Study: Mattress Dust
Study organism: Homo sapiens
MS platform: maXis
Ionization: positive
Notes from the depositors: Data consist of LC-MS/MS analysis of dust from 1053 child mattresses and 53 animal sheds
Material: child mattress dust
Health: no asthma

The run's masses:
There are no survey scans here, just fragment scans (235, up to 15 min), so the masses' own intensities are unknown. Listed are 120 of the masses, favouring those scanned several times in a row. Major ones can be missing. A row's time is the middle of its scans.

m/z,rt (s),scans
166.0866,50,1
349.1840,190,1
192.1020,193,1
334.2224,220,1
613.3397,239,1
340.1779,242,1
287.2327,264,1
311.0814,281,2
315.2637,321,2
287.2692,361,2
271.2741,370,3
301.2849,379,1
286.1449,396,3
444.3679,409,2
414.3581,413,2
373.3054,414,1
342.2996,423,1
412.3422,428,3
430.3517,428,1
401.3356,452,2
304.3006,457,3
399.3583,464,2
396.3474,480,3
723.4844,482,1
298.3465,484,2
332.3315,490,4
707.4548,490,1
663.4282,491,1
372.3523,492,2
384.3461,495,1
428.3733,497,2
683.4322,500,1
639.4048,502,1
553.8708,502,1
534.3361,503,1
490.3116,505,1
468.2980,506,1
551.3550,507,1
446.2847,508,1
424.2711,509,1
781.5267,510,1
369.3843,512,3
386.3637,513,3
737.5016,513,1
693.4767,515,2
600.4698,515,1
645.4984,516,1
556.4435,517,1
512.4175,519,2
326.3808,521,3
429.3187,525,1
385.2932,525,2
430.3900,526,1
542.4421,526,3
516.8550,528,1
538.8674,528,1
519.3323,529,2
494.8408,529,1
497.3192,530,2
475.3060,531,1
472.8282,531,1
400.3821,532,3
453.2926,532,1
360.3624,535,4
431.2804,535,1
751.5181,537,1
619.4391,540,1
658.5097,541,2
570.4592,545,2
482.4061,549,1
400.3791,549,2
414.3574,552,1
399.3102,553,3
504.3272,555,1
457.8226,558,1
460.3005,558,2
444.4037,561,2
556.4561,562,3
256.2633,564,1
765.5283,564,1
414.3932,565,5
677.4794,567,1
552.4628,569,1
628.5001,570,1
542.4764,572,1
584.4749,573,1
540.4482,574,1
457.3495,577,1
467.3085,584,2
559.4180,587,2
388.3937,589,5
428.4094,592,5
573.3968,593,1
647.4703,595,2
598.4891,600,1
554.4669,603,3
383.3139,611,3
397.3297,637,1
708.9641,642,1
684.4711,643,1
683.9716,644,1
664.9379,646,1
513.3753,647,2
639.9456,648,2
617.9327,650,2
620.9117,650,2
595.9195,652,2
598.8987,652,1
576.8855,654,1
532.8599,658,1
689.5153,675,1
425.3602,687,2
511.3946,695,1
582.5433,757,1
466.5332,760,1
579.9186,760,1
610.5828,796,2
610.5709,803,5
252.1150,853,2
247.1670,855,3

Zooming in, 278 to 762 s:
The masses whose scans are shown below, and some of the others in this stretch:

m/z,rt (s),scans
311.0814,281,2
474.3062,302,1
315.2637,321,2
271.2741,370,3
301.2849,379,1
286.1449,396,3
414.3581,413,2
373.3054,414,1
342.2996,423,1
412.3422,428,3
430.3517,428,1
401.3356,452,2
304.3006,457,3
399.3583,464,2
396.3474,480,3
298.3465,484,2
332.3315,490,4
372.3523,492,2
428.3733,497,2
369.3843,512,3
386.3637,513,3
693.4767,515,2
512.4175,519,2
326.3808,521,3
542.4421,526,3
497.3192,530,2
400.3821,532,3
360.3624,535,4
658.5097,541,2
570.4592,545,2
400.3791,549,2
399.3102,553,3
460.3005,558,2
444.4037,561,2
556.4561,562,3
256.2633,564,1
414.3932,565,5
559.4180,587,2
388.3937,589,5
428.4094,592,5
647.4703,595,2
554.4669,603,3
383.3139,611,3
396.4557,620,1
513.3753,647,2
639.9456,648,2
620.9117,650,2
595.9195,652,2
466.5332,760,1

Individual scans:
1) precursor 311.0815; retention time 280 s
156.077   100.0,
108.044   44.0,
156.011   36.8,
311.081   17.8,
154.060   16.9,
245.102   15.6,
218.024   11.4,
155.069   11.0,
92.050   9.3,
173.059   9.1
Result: [M+H]+ of C12H14N4O4S, probably Sulfadimethoxine, COc1cc(NS(=O)(=O)c2ccc(N)cc2)nc(OC)n1. Class: Benzene and substituted derivatives.
Chance of each structure for C12H14N4O4S [M+H]+:
  Sulfadimethoxine, COc1cc(NS(=O)(=O)c2ccc(N)cc2)nc(OC)n1: 78%
  sulphamoprine, COc1cc(OC)nc(NS(=O)(=O)c2ccc(N)cc2)n1: 9%
  Sulfadoxine, COc1ncnc(NS(=O)(=O)c2ccc(N)cc2)c1OC: 5%
  other: 8%
Fragment ions:
  92.050 C6H6N+ from *c1ccc(N)cc1
  108.044 C6H6NO+
  154.060 C6H8N3O2+ from *Nc1cc(OC)nc(OC)n1
  155.069 C8H11O3+
  156.011 C6H6NO2S+ from *S(=O)(=O)c1ccc(N)cc1
  156.077 C6H10N3O2+ from *Nc1cc(OC)nc(OC)n1
  218.024 C6H8N3O4S+ from *S(=O)(=O)Nc1cc(OC)nc(OC)n1
  245.102 C12H13N4O2+ loss of H2O2S
  311.081 C12H15N4O4S+ precursor

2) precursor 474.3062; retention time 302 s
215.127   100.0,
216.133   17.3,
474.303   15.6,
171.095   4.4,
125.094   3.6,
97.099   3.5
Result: Best ion formula, uncertain: C24H44NO8+.
Fragment ions:
  215.127 C11H19O4+
  474.303 C24H44NO8+ precursor

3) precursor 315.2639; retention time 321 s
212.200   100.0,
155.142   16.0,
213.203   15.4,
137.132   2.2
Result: Tentatively 2-[3-(decanoylamino)propyl-dimethylazaniumyl]acetate, CCCCCCCCCC(=O)NCCC[N+](C)(C)CC(=O)[O-] (C17H34N2O3, [M+H]+).
Chance of each structure for C17H34N2O3 [M+H]+:
  2-[3-(decanoylamino)propyl-dimethylazaniumyl]acetate, CCCCCCCCCC(=O)NCCC[N+](C)(C)CC(=O)[O-]: 54%
  other: 46%
Fragment ions:
  155.142 C10H19O+
  212.200 C13H26NO+

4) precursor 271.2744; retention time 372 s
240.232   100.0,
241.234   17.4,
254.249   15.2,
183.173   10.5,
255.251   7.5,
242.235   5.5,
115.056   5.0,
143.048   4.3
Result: Likely formula C16H34N2O ([M+H]+, ion C16H35N2O+).
Fragment ions:
  183.173 C12H23O+ loss of C4H12N2
  240.232 C15H30NO+ loss of CH5N
  254.249 C16H32NO+ loss of NH3

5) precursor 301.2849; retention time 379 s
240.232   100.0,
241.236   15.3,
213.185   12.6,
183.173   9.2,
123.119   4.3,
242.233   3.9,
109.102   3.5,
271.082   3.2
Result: [M+H]+ of C17H36N2O2; probably lauramidopropyl dimethylamine oxide, CCCCCCCCCCCC(=O)NCCC[N+](C)(C)[O-] or a near isomer. Class: Fatty Acyls.
Fragment ions:
  183.173 C12H23O+
  213.185 C13H25O2+ loss of C4H12N2
  240.232 C15H30NO+ loss of C2H7NO

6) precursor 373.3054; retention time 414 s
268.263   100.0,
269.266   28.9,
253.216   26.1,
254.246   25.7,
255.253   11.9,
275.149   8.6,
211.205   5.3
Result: [M+H]+ of C20H40N2O4; probably CCCCCCCCCCCCCC(=O)NCCN(CCO)CC(=O)O or a near isomer. Class: Carboxylic acids and derivatives. A better scan would help confirm this.
Fragment ions:
  211.205 C14H27O+
  253.216 C16H29O2+
  254.246 C16H32NO+
  268.263 C17H34NO+

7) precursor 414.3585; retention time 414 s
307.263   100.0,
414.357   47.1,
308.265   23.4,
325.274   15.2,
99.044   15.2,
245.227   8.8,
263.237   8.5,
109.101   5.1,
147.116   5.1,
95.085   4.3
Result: Best ion formula, uncertain: C24H48NO4+. Some main peaks are unassigned, so the spectrum may be mixed.

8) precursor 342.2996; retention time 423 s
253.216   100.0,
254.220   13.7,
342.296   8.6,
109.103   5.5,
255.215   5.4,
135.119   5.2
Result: Best ion formula, uncertain: C20H40NO3+.
Fragment ions:
  253.216 C16H29O2+ loss of C4H11NO

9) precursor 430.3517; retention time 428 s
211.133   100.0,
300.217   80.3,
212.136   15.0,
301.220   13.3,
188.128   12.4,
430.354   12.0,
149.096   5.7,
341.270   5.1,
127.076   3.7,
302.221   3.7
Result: Candidate ion formulas, none certain: C24H48NO5+, score 0.46. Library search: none.

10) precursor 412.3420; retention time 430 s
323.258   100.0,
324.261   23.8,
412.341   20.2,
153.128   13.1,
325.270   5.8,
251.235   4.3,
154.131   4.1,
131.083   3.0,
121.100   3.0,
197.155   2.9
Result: Candidate ion formulas, none certain: C24H46NO4+, score 0.68. The first would be C24H45NO4 as [M+H]+. Under C24H46NO4+: fragments: 325.270 C20H37O3+, 323.258 C20H35O3+, 251.235 C17H31O+, 153.128 C10H17O+. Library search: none.

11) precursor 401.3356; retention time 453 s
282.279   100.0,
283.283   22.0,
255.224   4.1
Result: Best ion formula, uncertain: C22H45N2O4+.
Chance of each structure for C22H44N2O4 [M+H]+:
  CCCCCCCCCCCCCCCC(=O)NCCN(CCO)CC(=O)O: 43%
  other: 57%
Fragment ions:
  282.279 C18H36NO+

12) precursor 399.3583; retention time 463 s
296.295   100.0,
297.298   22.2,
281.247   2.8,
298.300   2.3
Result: [M+H]+ of C23H46N2O3; probably pendecamaine, CCCCCCCCCCCCCCCC(=O)NCCC[N+](C)(C)CC(=O)[O-] or a near isomer. Class: Carboxylic acids and derivatives.
Fragment ions:
  296.295 C19H38NO+

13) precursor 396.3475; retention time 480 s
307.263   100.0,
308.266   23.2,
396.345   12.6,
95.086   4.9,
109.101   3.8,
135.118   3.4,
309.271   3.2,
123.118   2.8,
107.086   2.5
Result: Best ion formula, uncertain: C24H46NO3+.
Chance of each structure for C24H46NO3 [M]+:
  CCCCCC=CCC=CCCCCCCCC(=O)OCC[N+](C)(C)CCO (in silico): 16%
  other: 84%
Fragment ions:
  95.086 C7H11+
  307.263 C20H35O2+ loss of C4H11NO
  396.345 C24H46NO3+ precursor

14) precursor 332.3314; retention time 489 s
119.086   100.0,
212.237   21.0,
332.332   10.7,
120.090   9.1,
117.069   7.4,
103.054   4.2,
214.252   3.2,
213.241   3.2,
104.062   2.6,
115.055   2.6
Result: Tentatively dodecyl-[(4-ethylphenyl)methyl]-dimethylazanium, CCCCCCCCCCCC[N+](C)(C)Cc1ccc(CC)cc1 or a related isomer (C23H42N, [M]+).
Fragment ions:
  103.054 C8H7+
  117.069 C9H9+
  119.086 C9H11+
  212.237 C14H30N+
  332.332 C23H42N+ precursor

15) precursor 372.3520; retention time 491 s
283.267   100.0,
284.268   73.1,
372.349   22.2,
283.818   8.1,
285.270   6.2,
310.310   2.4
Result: Composition C22H46NO3+; not identified further. Some main peaks are unassigned, so the spectrum may be mixed.

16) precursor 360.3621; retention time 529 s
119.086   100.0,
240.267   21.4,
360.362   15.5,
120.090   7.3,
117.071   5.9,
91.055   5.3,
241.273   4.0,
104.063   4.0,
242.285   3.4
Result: Composition C25H46N+; not identified further. Class: Benzene and substituted derivatives.
Fragment ions:
  91.055 C7H7+
  117.071 C9H9+
  119.086 C9H11+
  240.267 C16H34N+
  360.362 C25H46N+ precursor

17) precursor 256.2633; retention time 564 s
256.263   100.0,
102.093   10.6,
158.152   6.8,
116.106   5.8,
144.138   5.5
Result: Likely formula C16H33NO ([M+H]+, ion C16H34NO+). Class: Fatty Acyls.
Chance of each structure for C16H33NO [M+H]+:
  N-heptylnonanamide, CCCCCCCCC(=O)NCCCCCCC: 43%
  N-undecylpentanamide, CCCCCCCCCCCNC(=O)CCCC: 19%
  N-heptyl-7-methyloctanamide, CCCCCCCNC(=O)CCCCCC(C)C: 10%
  N-(9-methyldecyl)pentanamide, CCCCC(=O)NCCCCCCCCC(C)C: 8%
  other: 20%
Fragment ions:
  102.093 C5H12NO+
  116.106 C6H14NO+
  144.138 C8H18NO+
  256.263 C16H34NO+ precursor

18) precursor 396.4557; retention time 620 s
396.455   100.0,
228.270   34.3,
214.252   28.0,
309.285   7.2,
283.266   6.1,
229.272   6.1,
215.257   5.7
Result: Likely formula C27H58N ([M]+, ion C27H58N+). Class: Organonitrogen compounds.
Chance of each structure for C27H58N [M]+:
  dodecyl-dimethyl-tridecylazanium, CCCCCCCCCCCCC[N+](C)(C)CCCCCCCCCCCC: 47%
  other: 53%
Fragment ions:
  214.252 C14H32N+
  228.270 C15H34N+
  396.455 C27H58N+ precursor

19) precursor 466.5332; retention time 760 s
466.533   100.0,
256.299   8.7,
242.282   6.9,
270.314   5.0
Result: Composition C32H68N+; not identified further. Class: Organonitrogen compounds.
Fragment ions:
  242.282 C16H36N+
  256.299 C17H38N+
  270.314 C18H40N+
  466.533 C32H68N+ precursor

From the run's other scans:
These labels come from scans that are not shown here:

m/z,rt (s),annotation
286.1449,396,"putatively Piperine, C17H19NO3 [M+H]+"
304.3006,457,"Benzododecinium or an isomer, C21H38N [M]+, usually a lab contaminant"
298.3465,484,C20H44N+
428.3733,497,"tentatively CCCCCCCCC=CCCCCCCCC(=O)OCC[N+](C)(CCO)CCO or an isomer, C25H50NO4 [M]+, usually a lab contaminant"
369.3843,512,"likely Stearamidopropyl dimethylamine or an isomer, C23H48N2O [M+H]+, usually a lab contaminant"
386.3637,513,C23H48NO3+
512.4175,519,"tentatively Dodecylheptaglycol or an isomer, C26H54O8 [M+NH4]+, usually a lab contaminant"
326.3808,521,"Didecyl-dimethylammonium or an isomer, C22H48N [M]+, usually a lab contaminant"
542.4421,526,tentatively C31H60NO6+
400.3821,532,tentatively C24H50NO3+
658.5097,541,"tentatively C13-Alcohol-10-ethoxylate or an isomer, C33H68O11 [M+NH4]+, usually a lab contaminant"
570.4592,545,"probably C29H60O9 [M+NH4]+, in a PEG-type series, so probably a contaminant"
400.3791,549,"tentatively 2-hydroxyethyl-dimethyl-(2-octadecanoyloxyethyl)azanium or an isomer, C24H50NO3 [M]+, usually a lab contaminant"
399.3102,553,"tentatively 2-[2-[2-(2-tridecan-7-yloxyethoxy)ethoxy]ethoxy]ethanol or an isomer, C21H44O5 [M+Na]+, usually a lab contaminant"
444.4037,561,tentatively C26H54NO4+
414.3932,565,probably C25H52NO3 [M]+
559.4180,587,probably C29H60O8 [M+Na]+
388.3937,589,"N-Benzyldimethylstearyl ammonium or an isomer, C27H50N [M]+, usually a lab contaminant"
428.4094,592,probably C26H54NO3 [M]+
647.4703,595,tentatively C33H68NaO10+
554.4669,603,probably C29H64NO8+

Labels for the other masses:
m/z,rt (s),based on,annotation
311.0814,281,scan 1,"likely Sulfadimethoxine, C12H14N4O4S [M+H]+, often an added standard"
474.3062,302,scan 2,tentatively C24H44NO8+
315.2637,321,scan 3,"tentatively 2-[3-(decanoylamino)propyl-dimethylazaniumyl]acetate, C17H34N2O3 [M+H]+, usually a lab contaminant"
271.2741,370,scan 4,probably C16H34N2O [M+H]+
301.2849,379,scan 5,"likely lauramidopropyl dimethylamine oxide or an isomer, C17H36N2O2 [M+H]+, usually a lab contaminant"
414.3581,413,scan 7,tentatively C24H48NO4+ (the spectrum may be mixed)
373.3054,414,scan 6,"likely CCCCCCCCCCCCCC(=O)NCCN(CCO)CC(=O)O or an isomer, C20H40N2O4 [M+H]+, usually a lab contaminant"
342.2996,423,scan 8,tentatively C20H40NO3+
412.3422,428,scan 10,unknown
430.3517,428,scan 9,unknown
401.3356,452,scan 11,tentatively C22H45N2O4+
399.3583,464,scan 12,"likely pendecamaine or an isomer, C23H46N2O3 [M+H]+, usually a lab contaminant"
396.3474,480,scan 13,tentatively C24H46NO3+
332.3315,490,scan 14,"tentatively dodecyl-[(4-ethylphenyl)methyl]-dimethylazanium or an isomer, C23H42N [M]+, usually a lab contaminant"
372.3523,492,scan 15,probably C22H46NO3+ (the spectrum may be mixed)
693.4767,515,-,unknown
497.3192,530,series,"likely an ethoxylated polymer, in a series with steps of C2H4O"
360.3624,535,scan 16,C25H46N+
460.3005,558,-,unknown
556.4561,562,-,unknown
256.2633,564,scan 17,probably C16H33NO [M+H]+
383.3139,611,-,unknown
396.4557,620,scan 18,probably C27H58N [M]+
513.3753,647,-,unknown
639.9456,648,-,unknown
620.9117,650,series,"likely an ethoxylated polymer, in a series with steps of C2H4O"
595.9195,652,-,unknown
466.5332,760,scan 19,C32H68N+